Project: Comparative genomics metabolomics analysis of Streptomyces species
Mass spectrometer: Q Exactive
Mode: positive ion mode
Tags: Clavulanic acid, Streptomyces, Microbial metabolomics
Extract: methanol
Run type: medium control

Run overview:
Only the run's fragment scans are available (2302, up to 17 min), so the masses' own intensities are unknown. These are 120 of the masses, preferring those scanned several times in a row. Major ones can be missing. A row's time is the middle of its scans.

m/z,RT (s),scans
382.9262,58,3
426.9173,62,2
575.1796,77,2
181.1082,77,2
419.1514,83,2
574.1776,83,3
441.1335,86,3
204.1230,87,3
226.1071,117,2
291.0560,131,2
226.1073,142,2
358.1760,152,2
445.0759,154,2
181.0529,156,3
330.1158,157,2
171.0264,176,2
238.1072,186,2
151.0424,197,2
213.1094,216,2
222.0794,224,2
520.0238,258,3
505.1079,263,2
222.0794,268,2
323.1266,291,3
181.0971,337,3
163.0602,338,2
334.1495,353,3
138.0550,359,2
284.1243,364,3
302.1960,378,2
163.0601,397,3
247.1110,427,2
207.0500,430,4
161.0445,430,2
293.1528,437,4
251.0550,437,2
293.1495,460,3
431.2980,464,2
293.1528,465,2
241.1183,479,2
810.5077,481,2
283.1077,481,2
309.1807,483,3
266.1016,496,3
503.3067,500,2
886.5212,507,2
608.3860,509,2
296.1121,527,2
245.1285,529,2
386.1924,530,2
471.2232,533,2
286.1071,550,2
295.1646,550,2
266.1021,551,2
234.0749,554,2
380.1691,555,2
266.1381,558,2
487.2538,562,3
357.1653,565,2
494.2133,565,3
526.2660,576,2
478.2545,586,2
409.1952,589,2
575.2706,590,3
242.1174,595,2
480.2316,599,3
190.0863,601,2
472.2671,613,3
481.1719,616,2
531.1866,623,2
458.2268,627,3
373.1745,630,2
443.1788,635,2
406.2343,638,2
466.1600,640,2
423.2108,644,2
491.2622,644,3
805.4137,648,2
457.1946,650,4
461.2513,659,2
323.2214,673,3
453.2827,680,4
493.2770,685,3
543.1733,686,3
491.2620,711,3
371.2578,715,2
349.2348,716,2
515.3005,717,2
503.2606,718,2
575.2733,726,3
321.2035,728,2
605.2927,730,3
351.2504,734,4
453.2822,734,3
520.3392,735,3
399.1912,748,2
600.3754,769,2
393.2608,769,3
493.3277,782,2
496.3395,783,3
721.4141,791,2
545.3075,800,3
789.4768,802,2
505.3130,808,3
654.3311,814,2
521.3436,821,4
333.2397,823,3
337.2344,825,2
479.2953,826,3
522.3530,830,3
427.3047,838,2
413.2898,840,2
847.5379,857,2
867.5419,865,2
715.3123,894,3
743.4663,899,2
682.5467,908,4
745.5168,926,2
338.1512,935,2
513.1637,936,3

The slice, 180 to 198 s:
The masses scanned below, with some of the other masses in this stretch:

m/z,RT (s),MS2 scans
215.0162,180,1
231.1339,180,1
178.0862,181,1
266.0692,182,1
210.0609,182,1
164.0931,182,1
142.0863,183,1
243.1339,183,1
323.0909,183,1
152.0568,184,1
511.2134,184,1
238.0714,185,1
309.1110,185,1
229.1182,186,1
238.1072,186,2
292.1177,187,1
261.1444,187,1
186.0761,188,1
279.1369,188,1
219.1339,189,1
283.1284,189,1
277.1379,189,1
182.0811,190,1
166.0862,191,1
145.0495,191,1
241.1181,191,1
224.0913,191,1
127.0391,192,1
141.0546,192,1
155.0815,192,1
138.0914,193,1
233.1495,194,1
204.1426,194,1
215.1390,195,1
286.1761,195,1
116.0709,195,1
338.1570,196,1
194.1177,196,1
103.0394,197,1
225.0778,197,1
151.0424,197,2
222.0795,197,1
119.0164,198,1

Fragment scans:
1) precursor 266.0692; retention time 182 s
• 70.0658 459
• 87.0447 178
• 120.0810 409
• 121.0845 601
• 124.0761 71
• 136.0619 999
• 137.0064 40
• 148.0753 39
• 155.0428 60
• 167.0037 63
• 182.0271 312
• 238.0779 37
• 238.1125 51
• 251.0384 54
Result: The ion is C9H16NO6S+. This scan alone may not settle the call.

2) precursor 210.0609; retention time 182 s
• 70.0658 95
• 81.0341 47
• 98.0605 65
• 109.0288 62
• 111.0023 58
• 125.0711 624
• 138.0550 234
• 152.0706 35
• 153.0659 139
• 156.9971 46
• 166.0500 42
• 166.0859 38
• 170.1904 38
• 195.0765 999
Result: Formula: undetermined. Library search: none.

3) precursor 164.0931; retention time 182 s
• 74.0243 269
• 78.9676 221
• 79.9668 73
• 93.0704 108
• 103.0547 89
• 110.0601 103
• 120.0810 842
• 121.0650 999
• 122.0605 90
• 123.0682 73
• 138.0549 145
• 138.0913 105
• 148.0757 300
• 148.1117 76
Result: By mass alone: 122.0605 C7H8NO+, 121.0650 C8H9O+, 120.0810 C8H10N+, 110.0601 C6H8NO+, 93.0704 C7H9+. Often a marker: 120.0810 (phenylalanine immonium); isomers are possible. Formula: undetermined. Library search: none.

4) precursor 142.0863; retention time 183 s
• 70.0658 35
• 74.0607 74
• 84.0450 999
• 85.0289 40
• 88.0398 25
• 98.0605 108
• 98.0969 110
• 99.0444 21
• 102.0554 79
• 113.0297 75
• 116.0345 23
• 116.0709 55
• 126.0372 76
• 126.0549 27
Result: Fragments: 98.0969 C6H12N+, 84.0450 C4H6NO+. The ion is C7H12NO2+. Confidence 1.00.

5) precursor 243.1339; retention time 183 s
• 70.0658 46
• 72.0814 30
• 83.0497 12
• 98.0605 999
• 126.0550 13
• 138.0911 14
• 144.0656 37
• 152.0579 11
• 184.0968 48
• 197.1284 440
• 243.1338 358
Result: Fragment formulas: 197.1284 C10H17N2O2+, 184.0968 C9H14NO3+, 98.0605 C5H8NO+, 70.0658 C4H8N+. Likely formula C11H18N2O4 ([M+H]+, ion C11H19N2O4+). Confidence 0.96. Likely class: Carboxylic acids and derivatives.
Ranked candidates for C11H18N2O4 [M+H]+: CC(C)C(NC(=O)CN1CCCC1=O)C(=O)O: 0.08; CC(C)C(NC(=O)C1CCCN1C=O)C(=O)O (in silico): 0.05; other: 0.87

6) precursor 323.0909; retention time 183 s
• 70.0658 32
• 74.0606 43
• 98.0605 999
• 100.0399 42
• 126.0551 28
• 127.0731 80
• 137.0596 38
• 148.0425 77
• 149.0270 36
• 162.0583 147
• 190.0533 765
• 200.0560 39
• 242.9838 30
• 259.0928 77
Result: Likely formula C11H18N2O7S ([M+H]+, ion C11H19N2O7S+). Confidence 0.89. Likely class: Carboxylic acids and derivatives.
Ranked candidates for C11H18N2O7S [M+H]+: CC(=O)NC(CCS(C)=O)C(=O)NC(CC(=O)O)C(=O)O (in silico): 0.16; other: 0.84

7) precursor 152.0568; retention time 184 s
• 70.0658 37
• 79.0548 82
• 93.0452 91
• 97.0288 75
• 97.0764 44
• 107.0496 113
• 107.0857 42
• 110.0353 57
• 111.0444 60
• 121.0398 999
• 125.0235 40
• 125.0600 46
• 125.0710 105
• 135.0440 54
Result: Ion formula probably C5H6N5O+. Much of the strong signal is not assigned to this ion.

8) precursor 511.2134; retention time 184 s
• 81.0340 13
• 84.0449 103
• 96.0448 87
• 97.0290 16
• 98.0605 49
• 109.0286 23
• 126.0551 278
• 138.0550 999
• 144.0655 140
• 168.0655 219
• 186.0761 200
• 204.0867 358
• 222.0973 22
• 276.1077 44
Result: The ion is C20H35N2O13+. Confidence 1.00. Likely class: Organooxygen compounds.

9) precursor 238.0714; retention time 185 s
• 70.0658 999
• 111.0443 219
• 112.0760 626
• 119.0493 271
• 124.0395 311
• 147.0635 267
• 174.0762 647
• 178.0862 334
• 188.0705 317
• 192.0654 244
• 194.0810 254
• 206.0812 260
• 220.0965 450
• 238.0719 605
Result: Losses from the precursor: CO2 to 194.0810, CH2O2 to 192.0654. Fragment formulas: 124.0395 C6H6NO2+, 70.0658 C4H8N+. Ion formula probably C11H12NO5+. Confidence 0.60.

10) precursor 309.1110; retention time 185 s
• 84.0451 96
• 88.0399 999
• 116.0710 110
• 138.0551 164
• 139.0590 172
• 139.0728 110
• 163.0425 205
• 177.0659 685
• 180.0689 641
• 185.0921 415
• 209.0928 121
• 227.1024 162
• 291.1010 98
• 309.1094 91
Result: Losses from the precursor: C5H7NO3 to 180.0689. Formula candidates: C11H21N2O6S+ 0.82; C14H18ClN4O2+ 0.14. Top candidate: [M+H]+ of C11H20N2O6S. Under C11H21N2O6S+: fragments: 177.0659 C9H9N2O2+, 88.0399 C3H6NO2+. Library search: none.

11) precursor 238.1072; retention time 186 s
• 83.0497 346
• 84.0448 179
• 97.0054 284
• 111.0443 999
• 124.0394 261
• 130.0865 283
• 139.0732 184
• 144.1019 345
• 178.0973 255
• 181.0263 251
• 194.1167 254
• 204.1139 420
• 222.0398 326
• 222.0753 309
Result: Losses from the precursor: CO2 to 194.1167. Fragments: 130.0865 C6H12NO2+, 111.0443 C6H7O2+, 83.0497 C5H7O+. Ion formula probably C12H16NO4+. Confidence 0.77.

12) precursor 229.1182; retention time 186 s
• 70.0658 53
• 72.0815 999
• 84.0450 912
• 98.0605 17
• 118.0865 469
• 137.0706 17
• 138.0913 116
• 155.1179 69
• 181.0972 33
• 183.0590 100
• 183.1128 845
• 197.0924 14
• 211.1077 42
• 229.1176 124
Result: Peaks explained: 183.1128 C9H15N2O2+, 118.0865 C5H12NO2+, 84.0450 C4H6NO+, 72.0815 C4H10N+. The ion is C10H17N2O4+. Confidence 1.00. Likely class: Carboxylic acids and derivatives.

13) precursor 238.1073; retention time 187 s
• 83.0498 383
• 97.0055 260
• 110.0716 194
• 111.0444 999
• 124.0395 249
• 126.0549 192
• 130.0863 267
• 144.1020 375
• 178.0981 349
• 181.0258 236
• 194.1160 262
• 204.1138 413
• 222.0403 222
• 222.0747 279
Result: Peaks explained: 130.0863 C6H12NO2+, 126.0549 C6H8NO2+, 124.0395 C6H6NO2+, 111.0444 C6H7O2+, 83.0498 C5H7O+. Ion formula probably C12H16NO4+. Confidence 0.77.

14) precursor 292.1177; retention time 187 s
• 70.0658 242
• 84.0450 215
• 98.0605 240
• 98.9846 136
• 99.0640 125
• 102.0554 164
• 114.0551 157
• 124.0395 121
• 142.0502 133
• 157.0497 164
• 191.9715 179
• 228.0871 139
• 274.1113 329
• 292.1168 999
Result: Ion formula probably C15H18NO5+. Confidence 0.63.

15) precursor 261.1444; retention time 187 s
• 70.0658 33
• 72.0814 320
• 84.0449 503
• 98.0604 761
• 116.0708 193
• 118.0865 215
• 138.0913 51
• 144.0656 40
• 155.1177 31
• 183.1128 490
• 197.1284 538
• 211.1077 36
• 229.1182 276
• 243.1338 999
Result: Fragments: 243.1338 C11H19N2O4+, 197.1284 C10H17N2O2+, 183.1128 C9H15N2O2+, 98.0604 C5H8NO+, 84.0449 C4H6NO+, 72.0814 C4H10N+. Likely formula C11H20N2O5 ([M+H]+, ion C11H21N2O5+). Confidence 1.00. Likely class: Carboxylic acids and derivatives.
Ranked candidates for C11H20N2O5 [M+H]+: COC(=O)CCC(N)C(=O)NC(C(=O)O)C(C)C (in silico): 0.20; other: 0.80

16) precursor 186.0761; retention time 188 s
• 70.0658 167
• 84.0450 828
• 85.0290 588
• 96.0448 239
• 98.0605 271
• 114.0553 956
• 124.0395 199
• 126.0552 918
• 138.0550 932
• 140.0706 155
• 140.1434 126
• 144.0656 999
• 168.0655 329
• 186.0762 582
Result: Assigned ions: 144.0656 C6H10NO3+, 138.0550 C7H8NO2+, 126.0552 C6H8NO2+, 114.0553 C5H8NO2+, 85.0290 C4H5O2+, 84.0450 C4H6NO+. The ion is C8H12NO4+. Confidence 1.00.

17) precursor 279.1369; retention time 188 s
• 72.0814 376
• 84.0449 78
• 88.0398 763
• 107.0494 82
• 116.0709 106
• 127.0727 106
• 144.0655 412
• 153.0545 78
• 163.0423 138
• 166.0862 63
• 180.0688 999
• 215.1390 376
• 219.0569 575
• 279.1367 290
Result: Fragment formulas: 180.0688 C6H14NO3S+, 144.0655 C6H10NO3+, 88.0398 C3H6NO2+. Likely formula C11H22N2O4S ([M+H]+, ion C11H23N2O4S+). Confidence 0.96. Likely class: Carboxylic acids and derivatives.

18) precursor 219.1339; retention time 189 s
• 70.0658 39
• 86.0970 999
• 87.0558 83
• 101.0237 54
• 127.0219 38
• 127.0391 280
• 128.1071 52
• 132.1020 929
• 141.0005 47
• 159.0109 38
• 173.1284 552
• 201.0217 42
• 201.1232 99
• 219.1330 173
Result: Assigned product ions: 132.1020 C6H14NO2+, 86.0970 C5H12N+. Likely formula C9H18N2O4 ([M+H]+, ion C9H19N2O4+). Confidence 0.94. Likely class: Carboxylic acids and derivatives.

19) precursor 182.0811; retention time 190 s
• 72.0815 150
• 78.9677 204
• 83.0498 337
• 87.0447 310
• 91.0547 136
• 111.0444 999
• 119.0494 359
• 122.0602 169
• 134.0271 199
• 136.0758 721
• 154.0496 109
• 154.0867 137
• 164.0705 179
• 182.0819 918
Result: Assigned product ions: 164.0705 C9H10NO2+, 136.0758 C8H10NO+, 119.0494 C8H7O+, 111.0444 C6H7O2+, 87.0447 C4H7O2+, 83.0498 C5H7O+. The ion is C9H12NO3+. Confidence 1.00.

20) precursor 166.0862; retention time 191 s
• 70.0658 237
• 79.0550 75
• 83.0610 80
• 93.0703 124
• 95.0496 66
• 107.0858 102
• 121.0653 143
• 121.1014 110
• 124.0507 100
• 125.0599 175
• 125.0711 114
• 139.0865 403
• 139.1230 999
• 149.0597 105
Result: Losses from the precursor: NH3 to 149.0597, CH3NO to 121.0653. Assigned product ions: 149.0597 C9H9O2+, 125.0599 C7H9O2+, 121.0653 C8H9O+, 107.0858 C8H11+, 93.0703 C7H9+, 70.0658 C4H8N+. Likely formula C9H11NO2 ([M+H]+, ion C9H12NO2+). Much of the strong signal is not assigned to this ion.

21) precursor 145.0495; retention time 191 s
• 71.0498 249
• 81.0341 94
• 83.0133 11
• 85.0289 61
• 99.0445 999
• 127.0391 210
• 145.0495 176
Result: Assigned ions: 127.0391 C6H7O3+, 99.0445 C5H7O2+, 85.0289 C4H5O2+, 81.0341 C5H5O+, 71.0498 C4H7O+. The ion is C6H9O4+. Confidence 1.00.

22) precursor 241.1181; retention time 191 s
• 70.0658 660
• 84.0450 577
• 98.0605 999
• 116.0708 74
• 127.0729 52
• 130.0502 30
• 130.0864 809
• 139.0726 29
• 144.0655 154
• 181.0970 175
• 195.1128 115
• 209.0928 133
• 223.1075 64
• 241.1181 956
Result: Fragments: 130.0864 C6H12NO2+, 98.0605 C5H8NO+, 70.0658 C4H8N+. The ion is C11H17N2O4+. Confidence 1.00. Likely class: Carboxylic acids and derivatives.
Ranked candidates for C11H16N2O4 [M+H]+: COC(=O)C1CCCN1C(=O)C1CCC(=O)N1 (in silico): 0.13; other: 0.87

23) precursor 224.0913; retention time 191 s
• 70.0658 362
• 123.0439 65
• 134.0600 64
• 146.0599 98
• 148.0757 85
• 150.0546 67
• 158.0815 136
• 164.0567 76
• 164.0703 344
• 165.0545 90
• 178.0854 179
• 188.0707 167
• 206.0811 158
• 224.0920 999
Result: Losses from the precursor: H2O to 206.0811, 2 H2O to 188.0707, CH2O2 to 178.0854, C2H4O2 to 164.0703. Assigned ions: 164.0703 C9H10NO2+, 70.0658 C4H8N+. Ion formula probably C11H14NO4+. Confidence 0.84.

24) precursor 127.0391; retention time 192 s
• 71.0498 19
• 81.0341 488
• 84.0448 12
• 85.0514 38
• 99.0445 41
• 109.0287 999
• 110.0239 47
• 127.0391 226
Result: Peaks explained: 109.0287 C6H5O2+, 99.0445 C5H7O2+, 81.0341 C5H5O+. The ion is C6H7O3+. Confidence 1.00.

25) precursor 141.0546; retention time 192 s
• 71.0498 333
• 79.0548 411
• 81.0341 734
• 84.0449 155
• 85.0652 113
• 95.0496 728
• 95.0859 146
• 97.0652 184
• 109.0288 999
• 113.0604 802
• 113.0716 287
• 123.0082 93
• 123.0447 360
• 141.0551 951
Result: Peaks explained: 113.0604 C6H9O2+, 109.0288 C6H5O2+, 81.0341 C5H5O+. The ion is C7H9O3+. Confidence 1.00.

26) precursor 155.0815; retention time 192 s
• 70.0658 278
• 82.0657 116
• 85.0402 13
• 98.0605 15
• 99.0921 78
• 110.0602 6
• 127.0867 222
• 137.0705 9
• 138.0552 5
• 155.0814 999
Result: Assigned product ions: 127.0867 C6H11N2O+, 82.0657 C5H8N+, 70.0658 C4H8N+. [M+H]+ of C7H10N2O2: Cyclo-prolylglycine, O=C1NCC(=O)N2CCCC12, or an isomer much like it. Confidence 0.92. Likely class: Carboxylic acids and derivatives.

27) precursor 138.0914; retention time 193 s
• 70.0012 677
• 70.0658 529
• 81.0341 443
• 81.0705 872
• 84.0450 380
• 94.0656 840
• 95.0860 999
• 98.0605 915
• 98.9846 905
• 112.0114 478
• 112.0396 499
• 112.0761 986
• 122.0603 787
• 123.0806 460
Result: Assigned ions: 122.0603 C7H8NO+, 112.0761 C6H10NO+, 98.0605 C5H8NO+, 95.0860 C7H11+, 94.0656 C6H8N+, 81.0705 C6H9+. The ion is C8H12NO+. Confidence 0.96.

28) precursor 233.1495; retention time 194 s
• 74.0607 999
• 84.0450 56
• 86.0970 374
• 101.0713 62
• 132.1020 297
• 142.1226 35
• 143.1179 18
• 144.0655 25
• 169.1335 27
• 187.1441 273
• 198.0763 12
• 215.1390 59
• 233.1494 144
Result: Losses from the precursor: CH2O2 to 187.1441. Fragments: 187.1441 C9H19N2O2+, 132.1020 C6H14NO2+, 86.0970 C5H12N+, 74.0607 C3H8NO+. Likely formula C10H20N2O4 ([M+H]+, ion C10H21N2O4+). Confidence 0.98. Likely class: Carboxylic acids and derivatives.

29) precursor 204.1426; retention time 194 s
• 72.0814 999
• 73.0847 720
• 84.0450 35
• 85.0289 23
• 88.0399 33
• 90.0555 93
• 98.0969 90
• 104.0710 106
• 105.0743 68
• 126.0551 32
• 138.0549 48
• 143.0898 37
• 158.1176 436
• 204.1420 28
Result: Ion formula probably C9H19N2O3+. What was isolated is the M+1 isotope of that ion. Confidence 0.65.

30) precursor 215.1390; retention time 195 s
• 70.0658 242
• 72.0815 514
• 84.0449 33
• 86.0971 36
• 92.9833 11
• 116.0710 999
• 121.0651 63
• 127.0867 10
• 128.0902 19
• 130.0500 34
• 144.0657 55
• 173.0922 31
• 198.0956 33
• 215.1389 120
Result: Fragment formulas: 144.0657 C6H10NO3+, 121.0651 C8H9O+, 116.0710 C5H10NO2+, 72.0815 C4H10N+, 70.0658 C4H8N+. [M+H]+ of C10H18N2O3; probably Valylproline, CC(C)C(N)C(=O)N1CCCC1C(=O)O or a near isomer. Confidence 0.75. Likely class: Carboxylic acids and derivatives.

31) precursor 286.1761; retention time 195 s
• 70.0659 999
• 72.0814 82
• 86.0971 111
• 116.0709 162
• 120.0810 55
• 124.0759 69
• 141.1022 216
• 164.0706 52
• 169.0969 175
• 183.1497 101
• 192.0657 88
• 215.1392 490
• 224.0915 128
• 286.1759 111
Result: Assigned product ions: 215.1392 C10H19N2O3+, 70.0659 C4H8N+. Tentatively Ala-Pro-Val, CC(N)C(=O)N1CCCC1C(=O)NC(C(=O)O)C(C)C or a related isomer (C13H23N3O4, [M+H]+). Confidence 0.62.

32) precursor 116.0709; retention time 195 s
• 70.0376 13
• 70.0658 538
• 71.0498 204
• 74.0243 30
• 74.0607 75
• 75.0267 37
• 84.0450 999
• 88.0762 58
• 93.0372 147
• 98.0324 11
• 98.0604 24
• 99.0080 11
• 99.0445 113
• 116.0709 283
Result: Peaks explained: 99.0445 C5H7O2+, 84.0450 C4H6NO+, 71.0498 C4H7O+, 70.0658 C4H8N+. Likely formula C5H9NO2 ([M+H]+, ion C5H10NO2+). Confidence 0.95.

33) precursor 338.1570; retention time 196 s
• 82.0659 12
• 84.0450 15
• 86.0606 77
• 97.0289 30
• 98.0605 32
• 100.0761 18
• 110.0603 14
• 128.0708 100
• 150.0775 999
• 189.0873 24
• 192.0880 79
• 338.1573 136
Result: Fragment formulas: 192.0880 C8H10N5O+, 150.0775 C6H8N5+, 128.0708 C6H10NO2+, 86.0606 C4H8NO+. Likely formula C13H19N7O4 ([M+H]+, ion C13H20N7O4+). Confidence 0.82. Likely class: Purine nucleosides.

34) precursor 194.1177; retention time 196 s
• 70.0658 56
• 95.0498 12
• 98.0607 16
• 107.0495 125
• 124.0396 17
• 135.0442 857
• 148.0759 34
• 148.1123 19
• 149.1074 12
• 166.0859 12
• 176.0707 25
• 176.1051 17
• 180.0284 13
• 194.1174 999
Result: Assigned product ions: 148.0759 C9H10NO+, 135.0442 C8H7O2+, 107.0495 C7H7O+, 70.0658 C4H8N+. The ion is C11H16NO2+. Confidence 1.00.

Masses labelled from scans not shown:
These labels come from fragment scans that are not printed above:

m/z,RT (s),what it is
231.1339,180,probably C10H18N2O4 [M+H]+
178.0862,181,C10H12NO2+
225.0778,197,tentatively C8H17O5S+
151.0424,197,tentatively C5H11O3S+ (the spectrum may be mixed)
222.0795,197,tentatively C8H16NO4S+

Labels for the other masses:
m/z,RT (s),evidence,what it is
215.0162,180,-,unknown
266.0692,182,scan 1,probably C9H16NO6S+
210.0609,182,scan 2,unknown
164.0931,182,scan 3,unknown
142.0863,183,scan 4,C7H12NO2+
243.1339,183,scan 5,probably C11H18N2O4 [M+H]+
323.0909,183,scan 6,probably C11H18N2O7S [M+H]+
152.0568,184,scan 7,tentatively C5H6N5O+ (the spectrum may be mixed)
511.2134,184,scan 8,C20H35N2O13+
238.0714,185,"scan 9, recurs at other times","tentatively C11H12NO5+ (perhaps background, or a peak's tail)"
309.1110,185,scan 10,unknown
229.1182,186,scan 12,C10H17N2O4+
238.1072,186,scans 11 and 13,tentatively C12H16NO4+
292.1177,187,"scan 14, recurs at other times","tentatively C15H18NO5+ (perhaps background, or a peak's tail)"
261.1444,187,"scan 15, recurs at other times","probably C11H20N2O5 [M+H]+ (perhaps background, or a peak's tail)"
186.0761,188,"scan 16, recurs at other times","C8H12NO4+ (perhaps background, or a peak's tail)"
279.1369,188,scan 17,probably C11H22N2O4S [M+H]+
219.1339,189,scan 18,probably C9H18N2O4 [M+H]+
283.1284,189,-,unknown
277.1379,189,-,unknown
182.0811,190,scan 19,C9H12NO3+
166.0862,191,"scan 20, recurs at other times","probably C9H11NO2 [M+H]+ (the spectrum may be mixed) (perhaps background, or a peak's tail)"
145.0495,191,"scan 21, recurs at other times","C6H9O4+ (perhaps background, or a peak's tail)"
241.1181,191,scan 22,C11H17N2O4+
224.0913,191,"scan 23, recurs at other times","tentatively C11H14NO4+ (perhaps background, or a peak's tail)"
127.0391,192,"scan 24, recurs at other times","C6H7O3+ (perhaps background, or a peak's tail)"
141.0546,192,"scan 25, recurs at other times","C7H9O3+ (perhaps background, or a peak's tail)"
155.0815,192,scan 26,"Cyclo-prolylglycine or an isomer, C7H10N2O2 [M+H]+"
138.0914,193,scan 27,C8H12NO+
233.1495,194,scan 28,probably C10H20N2O4 [M+H]+
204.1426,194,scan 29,perhaps an isotope peak of C9H19N2O3+
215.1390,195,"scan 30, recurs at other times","likely Valylproline or an isomer, C10H18N2O3 [M+H]+ (perhaps background, or a peak's tail)"
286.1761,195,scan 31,"tentatively Ala-Pro-Val or an isomer, C13H23N3O4 [M+H]+"
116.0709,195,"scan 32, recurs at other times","probably C5H9NO2 [M+H]+ (perhaps background, or a peak's tail)"
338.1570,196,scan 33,probably C13H19N7O4 [M+H]+
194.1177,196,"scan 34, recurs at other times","C11H16NO2+ (perhaps background, or a peak's tail)"
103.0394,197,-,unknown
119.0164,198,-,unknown